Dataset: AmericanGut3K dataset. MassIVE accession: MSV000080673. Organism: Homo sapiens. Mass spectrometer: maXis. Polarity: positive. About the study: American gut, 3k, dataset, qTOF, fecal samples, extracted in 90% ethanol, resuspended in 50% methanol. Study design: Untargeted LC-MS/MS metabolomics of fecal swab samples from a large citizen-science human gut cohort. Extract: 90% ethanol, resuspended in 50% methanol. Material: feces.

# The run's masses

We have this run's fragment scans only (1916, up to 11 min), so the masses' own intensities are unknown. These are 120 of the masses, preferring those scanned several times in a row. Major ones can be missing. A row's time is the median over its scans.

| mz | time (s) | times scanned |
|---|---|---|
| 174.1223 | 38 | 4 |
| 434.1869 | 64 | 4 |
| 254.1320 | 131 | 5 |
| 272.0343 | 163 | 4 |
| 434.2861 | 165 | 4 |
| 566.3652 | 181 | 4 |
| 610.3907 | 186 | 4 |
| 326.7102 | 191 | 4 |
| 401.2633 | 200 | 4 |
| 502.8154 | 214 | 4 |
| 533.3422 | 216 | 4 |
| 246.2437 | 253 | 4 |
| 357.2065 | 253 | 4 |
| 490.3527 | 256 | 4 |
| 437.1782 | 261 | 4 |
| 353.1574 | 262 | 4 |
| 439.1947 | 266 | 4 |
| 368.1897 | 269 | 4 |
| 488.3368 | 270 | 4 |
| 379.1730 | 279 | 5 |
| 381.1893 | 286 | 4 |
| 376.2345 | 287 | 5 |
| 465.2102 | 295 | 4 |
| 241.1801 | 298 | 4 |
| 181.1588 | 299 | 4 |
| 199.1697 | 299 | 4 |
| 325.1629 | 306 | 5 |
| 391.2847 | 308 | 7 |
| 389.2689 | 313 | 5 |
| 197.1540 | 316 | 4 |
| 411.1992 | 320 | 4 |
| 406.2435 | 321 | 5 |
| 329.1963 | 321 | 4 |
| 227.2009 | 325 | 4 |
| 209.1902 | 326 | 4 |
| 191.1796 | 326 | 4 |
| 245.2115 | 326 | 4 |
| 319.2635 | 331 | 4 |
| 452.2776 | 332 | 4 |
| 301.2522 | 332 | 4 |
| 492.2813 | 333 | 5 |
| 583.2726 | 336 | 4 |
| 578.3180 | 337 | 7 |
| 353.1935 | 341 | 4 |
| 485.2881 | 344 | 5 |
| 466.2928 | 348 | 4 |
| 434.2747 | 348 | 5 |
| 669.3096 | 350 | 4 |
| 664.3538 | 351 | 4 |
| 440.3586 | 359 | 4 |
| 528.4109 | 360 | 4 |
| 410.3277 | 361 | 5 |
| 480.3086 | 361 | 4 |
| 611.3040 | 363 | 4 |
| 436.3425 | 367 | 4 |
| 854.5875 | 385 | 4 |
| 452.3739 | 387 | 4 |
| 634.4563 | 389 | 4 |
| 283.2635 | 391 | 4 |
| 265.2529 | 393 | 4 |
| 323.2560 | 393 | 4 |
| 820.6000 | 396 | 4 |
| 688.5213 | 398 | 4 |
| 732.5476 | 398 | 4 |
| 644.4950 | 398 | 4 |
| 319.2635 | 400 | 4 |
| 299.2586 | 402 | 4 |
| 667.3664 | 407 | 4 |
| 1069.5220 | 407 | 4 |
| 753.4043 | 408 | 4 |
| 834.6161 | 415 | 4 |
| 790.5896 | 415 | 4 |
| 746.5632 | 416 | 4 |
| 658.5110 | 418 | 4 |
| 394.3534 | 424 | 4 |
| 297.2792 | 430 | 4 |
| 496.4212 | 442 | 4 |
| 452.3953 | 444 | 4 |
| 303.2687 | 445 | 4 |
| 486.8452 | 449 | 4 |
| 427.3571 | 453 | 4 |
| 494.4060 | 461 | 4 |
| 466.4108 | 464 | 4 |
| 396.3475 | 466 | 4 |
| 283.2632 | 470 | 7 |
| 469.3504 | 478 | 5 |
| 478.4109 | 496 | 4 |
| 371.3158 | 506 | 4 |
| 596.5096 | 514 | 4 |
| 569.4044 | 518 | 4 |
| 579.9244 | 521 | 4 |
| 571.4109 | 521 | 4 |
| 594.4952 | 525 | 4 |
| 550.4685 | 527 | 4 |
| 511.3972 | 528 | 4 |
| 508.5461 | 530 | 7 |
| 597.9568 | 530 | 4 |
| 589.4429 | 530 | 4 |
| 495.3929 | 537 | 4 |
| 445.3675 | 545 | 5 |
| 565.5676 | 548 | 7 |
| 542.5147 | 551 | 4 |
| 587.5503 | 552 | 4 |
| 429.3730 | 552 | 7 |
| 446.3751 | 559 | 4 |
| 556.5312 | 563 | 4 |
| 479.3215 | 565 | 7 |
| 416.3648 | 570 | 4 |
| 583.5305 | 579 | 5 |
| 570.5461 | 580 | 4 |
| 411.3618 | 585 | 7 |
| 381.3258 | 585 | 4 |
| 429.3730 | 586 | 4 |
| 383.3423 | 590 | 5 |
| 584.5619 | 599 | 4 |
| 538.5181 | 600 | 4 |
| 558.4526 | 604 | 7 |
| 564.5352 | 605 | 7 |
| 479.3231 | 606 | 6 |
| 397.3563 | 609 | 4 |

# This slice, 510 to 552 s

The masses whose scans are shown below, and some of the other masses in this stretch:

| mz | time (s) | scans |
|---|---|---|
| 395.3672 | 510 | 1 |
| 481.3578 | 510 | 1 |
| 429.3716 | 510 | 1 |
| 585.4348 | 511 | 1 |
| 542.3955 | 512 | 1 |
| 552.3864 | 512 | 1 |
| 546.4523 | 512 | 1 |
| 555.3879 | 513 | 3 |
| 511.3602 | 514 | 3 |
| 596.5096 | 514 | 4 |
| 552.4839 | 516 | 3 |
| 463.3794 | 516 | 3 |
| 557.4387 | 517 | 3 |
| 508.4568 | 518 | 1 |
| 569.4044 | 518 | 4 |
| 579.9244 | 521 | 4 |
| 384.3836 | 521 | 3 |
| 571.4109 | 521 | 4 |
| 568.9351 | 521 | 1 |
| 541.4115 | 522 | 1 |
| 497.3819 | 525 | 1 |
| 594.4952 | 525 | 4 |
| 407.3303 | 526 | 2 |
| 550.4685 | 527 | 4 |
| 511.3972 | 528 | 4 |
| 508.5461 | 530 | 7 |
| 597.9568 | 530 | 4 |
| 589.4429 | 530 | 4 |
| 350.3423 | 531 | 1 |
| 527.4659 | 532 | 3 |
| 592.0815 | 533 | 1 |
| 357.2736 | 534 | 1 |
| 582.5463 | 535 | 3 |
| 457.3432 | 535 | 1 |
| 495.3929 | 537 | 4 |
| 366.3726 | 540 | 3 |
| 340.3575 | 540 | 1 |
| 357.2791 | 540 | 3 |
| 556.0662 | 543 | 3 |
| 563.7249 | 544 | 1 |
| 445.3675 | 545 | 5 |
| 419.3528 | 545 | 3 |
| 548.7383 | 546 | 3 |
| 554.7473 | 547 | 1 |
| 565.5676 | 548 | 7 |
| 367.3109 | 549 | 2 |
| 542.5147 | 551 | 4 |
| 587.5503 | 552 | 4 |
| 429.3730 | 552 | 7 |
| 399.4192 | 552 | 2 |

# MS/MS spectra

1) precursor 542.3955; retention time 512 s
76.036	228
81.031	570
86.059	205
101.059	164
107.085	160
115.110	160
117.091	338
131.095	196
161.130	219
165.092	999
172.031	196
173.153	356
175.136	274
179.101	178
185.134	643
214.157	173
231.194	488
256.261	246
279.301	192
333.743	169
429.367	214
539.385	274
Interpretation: Low-mass fragments fit 117.091 C6H13O2+, 101.059 C5H9O2+. No formula scored well. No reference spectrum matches.

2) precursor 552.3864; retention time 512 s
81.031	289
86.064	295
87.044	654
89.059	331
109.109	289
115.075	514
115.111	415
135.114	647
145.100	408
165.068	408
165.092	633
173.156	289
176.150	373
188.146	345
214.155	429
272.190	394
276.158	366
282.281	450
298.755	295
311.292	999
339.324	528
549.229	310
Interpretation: Low-mass fragments fit 115.075 C6H11O2+, 87.044 C4H7O2+. No formula scored well. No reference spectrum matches.

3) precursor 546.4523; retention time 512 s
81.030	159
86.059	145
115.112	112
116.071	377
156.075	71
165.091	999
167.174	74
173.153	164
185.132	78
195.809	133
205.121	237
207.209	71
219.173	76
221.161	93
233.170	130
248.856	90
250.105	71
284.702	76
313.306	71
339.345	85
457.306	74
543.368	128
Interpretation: Best ion formula, uncertain: C34H60NO4+. Confidence 0.69.
Peak assignments:
  219.173 = C15H23O+
  205.121 = C13H17O2+
  185.132 = C14H17+
  173.153 = C10H21O2+
  165.091 = C10H13O2+
  116.071 = C5H10NO2+
  115.112 = C7H15O+
  86.059 = C4H8NO+

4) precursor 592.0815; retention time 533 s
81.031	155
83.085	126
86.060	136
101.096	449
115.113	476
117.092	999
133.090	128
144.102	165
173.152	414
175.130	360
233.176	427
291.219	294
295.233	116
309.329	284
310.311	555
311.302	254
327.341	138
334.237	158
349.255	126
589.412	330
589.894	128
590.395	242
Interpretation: Low-mass fragments fit 144.102 C7H14NO2+, 101.096 C6H13O+, 86.060 C4H8NO+. No formula scored well. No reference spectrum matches.

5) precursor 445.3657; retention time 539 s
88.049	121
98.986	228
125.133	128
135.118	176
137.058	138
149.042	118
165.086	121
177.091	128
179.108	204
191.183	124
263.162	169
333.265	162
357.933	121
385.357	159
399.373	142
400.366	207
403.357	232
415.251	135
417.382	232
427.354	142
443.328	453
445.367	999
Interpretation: Neutral losses: H2O to 427.354. Low-mass fragments fit 125.133 C9H17+. No formula scored well. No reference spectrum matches.

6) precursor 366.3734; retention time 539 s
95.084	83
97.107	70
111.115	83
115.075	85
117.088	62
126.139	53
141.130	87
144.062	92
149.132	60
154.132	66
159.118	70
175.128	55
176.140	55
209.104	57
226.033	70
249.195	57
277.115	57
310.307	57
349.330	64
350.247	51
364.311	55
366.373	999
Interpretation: Composition C24H48NO+; not identified further. A better scan would help confirm this.

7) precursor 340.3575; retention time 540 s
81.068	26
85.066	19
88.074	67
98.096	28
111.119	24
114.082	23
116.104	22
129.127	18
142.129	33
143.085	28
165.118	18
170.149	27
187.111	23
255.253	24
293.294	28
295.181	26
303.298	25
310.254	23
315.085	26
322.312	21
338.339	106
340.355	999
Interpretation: Best ion formula, uncertain: C22H46NO+. A better scan would help confirm this.

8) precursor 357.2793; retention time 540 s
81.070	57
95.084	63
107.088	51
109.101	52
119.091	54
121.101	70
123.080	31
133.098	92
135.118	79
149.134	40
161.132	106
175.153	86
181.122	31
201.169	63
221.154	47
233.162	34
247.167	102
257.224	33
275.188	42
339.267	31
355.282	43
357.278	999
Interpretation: Composition C24H37O2+; not identified further.

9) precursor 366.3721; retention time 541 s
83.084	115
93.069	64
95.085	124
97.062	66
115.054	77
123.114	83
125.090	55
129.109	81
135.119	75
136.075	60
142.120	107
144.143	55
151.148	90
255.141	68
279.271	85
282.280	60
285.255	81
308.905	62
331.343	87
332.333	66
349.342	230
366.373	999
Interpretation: Composition C24H48NO+; not identified further. A better scan would help confirm this.

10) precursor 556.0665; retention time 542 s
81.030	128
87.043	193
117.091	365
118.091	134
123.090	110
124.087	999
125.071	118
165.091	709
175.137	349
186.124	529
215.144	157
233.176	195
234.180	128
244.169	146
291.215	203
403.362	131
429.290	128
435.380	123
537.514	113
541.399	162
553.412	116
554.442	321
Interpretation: Low-mass fragments fit 165.091 C10H13O2+, 125.071 C6H9N2O+, 124.087 C6H10N3+, 117.091 C6H13O2+. No formula scored well. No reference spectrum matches.

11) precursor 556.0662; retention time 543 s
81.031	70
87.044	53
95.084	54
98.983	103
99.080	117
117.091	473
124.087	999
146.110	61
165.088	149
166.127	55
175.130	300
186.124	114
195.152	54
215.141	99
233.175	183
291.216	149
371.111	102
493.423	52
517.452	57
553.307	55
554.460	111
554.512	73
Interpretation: Low-mass fragments fit 124.087 C6H10N3+, 117.091 C6H13O2+, 99.080 C6H11O+, 87.044 C4H7O2+. No formula scored well. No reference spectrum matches.

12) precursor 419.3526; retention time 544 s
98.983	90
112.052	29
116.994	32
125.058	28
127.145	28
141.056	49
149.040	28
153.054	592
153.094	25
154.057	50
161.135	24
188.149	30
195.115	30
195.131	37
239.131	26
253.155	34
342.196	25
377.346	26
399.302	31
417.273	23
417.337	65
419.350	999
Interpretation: Best ion formula, uncertain: C27H47O3+. A better scan would help confirm this. Confidence 0.85.
Peak assignments:
  419.350 = C27H47O3+ precursor
  153.054 = C8H9O3+

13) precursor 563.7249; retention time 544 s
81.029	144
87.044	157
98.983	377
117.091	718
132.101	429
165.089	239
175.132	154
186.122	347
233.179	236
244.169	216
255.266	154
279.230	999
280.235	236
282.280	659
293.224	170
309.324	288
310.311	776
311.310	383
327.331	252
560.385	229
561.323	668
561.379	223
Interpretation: Low-mass fragments fit 117.091 C6H13O2+, 87.044 C4H7O2+. No formula scored well. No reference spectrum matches.

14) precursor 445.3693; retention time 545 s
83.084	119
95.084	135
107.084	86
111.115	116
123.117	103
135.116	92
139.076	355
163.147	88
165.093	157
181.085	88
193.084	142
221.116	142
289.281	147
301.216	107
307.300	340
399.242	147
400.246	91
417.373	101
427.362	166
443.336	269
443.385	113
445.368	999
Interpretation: Low-mass fragments fit 139.076 C8H11O2+, 123.117 C9H15+. No formula scored well. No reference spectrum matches.

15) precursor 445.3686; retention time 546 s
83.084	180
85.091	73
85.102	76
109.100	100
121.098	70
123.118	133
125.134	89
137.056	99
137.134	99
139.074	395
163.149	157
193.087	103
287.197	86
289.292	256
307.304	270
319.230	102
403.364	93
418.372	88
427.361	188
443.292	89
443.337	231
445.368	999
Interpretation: Best ion formula, uncertain: C29H49O3+. A better scan would help confirm this.

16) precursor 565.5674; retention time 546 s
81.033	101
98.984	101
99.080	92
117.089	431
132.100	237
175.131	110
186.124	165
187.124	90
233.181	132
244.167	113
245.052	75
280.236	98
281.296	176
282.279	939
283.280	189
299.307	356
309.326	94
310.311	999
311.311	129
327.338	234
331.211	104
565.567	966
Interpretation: Likely formula C36H72N2O2 ([M+H]+, ion C36H73N2O2+).

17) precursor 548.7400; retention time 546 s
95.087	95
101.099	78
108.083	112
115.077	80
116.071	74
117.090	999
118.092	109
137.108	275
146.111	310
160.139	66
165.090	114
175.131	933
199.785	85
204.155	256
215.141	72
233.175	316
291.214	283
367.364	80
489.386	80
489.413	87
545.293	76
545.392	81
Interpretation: Low-mass fragments fit 116.071 C5H10NO2+. No formula scored well. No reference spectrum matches.

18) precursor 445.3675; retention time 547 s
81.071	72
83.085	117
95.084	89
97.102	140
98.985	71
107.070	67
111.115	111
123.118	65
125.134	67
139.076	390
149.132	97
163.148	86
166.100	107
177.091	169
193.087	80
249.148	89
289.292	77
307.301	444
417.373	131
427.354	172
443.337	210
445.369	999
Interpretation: Composition C29H49O3+; not identified further. Confidence 0.97.
Peak assignments:
  445.369 = C29H49O3+ precursor
  417.373 = C28H49O2+ (CO lost)
  249.148 = C15H21O3+
  193.087 = C11H13O3+
  177.091 = C11H13O2+
  166.100 = C10H14O2+•
  163.148 = C12H19+
  149.132 = C11H17+
  139.076 = C8H11O2+
  123.118 = C9H15+
  107.070 = C4H11O3+
  97.102 = C7H13+
  83.085 = C6H11+
  81.071 = C6H9+

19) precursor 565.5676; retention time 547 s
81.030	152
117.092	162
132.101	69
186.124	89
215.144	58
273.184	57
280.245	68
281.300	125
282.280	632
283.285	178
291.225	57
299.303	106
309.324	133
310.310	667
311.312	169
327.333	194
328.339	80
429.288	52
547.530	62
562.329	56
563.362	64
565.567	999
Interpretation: Composition C36H73N2O2+; not identified further. A better scan would help confirm this.

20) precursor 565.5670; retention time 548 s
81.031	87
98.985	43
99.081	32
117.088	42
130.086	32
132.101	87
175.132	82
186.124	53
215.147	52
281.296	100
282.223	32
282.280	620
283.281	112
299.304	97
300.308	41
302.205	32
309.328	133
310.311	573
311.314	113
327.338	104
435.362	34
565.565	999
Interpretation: Tentatively N-[2-(hexadecanoylamino)ethyl]octadecanamide, CCCCCCCCCCCCCCCCCC(=O)NCCNC(=O)CCCCCCCCCCCCCCC or a related isomer (C36H72N2O2, [M+H]+). A better scan would help confirm this. Confidence 0.69.
Peak assignments:
  565.565 = C36H73N2O2+ precursor
  310.311 = C20H40NO+
  282.280 = C18H36NO+
  281.296 = C18H37N2+
  132.101 = C6H14NO2+
  130.086 = C6H12NO2+
  99.081 = C6H11O+

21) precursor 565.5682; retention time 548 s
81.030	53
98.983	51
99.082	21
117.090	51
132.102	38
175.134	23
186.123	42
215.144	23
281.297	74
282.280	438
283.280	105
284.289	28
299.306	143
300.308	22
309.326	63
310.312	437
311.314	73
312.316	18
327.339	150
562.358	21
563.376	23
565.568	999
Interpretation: Composition C36H73N2O2+; not identified further. A better scan would help confirm this.

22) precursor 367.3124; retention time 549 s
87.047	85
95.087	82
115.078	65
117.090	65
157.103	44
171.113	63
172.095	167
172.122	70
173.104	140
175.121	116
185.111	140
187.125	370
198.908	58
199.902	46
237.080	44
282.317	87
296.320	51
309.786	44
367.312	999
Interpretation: No formula scored well. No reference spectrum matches.

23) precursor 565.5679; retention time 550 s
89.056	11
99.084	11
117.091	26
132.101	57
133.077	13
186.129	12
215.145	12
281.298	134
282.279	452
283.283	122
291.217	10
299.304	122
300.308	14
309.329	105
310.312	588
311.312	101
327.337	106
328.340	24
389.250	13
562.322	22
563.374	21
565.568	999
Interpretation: Composition C36H73N2O2+; not identified further. A better scan would help confirm this.

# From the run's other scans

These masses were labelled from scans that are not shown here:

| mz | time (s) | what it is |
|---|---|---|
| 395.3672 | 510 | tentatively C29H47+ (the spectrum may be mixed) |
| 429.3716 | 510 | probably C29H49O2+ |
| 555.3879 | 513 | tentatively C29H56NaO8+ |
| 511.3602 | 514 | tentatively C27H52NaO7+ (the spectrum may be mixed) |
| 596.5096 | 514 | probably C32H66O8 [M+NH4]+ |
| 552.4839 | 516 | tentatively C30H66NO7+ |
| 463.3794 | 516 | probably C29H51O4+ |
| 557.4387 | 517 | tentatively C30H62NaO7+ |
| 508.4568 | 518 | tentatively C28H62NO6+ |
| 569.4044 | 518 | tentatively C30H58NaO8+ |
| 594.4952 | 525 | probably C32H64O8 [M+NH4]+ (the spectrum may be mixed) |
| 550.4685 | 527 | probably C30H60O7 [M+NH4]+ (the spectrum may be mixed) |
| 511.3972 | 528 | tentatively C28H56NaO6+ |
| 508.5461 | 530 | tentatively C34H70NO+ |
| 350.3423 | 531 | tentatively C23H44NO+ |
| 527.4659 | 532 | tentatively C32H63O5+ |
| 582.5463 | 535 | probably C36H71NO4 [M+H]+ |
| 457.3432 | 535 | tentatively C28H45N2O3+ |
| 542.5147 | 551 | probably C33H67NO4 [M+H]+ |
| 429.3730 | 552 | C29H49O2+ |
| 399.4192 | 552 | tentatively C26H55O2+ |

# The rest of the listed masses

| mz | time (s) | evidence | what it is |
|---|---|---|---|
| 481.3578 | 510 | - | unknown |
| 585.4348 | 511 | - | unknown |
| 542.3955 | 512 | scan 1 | unknown |
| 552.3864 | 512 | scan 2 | unknown |
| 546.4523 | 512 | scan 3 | tentatively C34H60NO4+ |
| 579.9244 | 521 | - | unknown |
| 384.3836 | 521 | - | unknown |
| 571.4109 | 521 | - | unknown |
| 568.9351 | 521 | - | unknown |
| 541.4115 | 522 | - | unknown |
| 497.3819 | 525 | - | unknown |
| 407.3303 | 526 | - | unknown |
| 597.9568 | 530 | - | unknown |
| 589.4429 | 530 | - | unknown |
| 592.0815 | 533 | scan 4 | unknown |
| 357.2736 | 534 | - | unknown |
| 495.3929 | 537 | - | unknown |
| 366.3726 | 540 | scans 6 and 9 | probably C24H48NO+ |
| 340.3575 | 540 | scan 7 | tentatively C22H46NO+ |
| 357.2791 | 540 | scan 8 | probably C24H37O2+ |
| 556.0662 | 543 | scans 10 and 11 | unknown |
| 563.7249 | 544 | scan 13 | unknown |
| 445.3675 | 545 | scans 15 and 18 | tentatively C29H49O3+ |
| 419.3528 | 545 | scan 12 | tentatively C27H47O3+ |
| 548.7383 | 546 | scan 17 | unknown |
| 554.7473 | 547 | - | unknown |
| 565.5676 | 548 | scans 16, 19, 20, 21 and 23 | tentatively N-[2-(hexadecanoylamino)ethyl]octadecanamide or an isomer, C36H72N2O2 [M+H]+, usually a lab contaminant |
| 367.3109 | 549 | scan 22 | unknown |
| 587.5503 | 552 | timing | probably [M+Na]+ of the molecule that gives 565.5676 (tentatively N-[2-(hexadecanoylamino)ethyl]octadecanamide or an isomer), usually a lab contaminant |

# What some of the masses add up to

- At 548 s, 2 masses probably come from one molecule, tentatively N-[2-(hexadecanoylamino)ethyl]octadecanamide or an isomer (C36H72N2O2), usually a lab contaminant: 565.5676 [M+H]+ and 587.5503 [M+Na]+.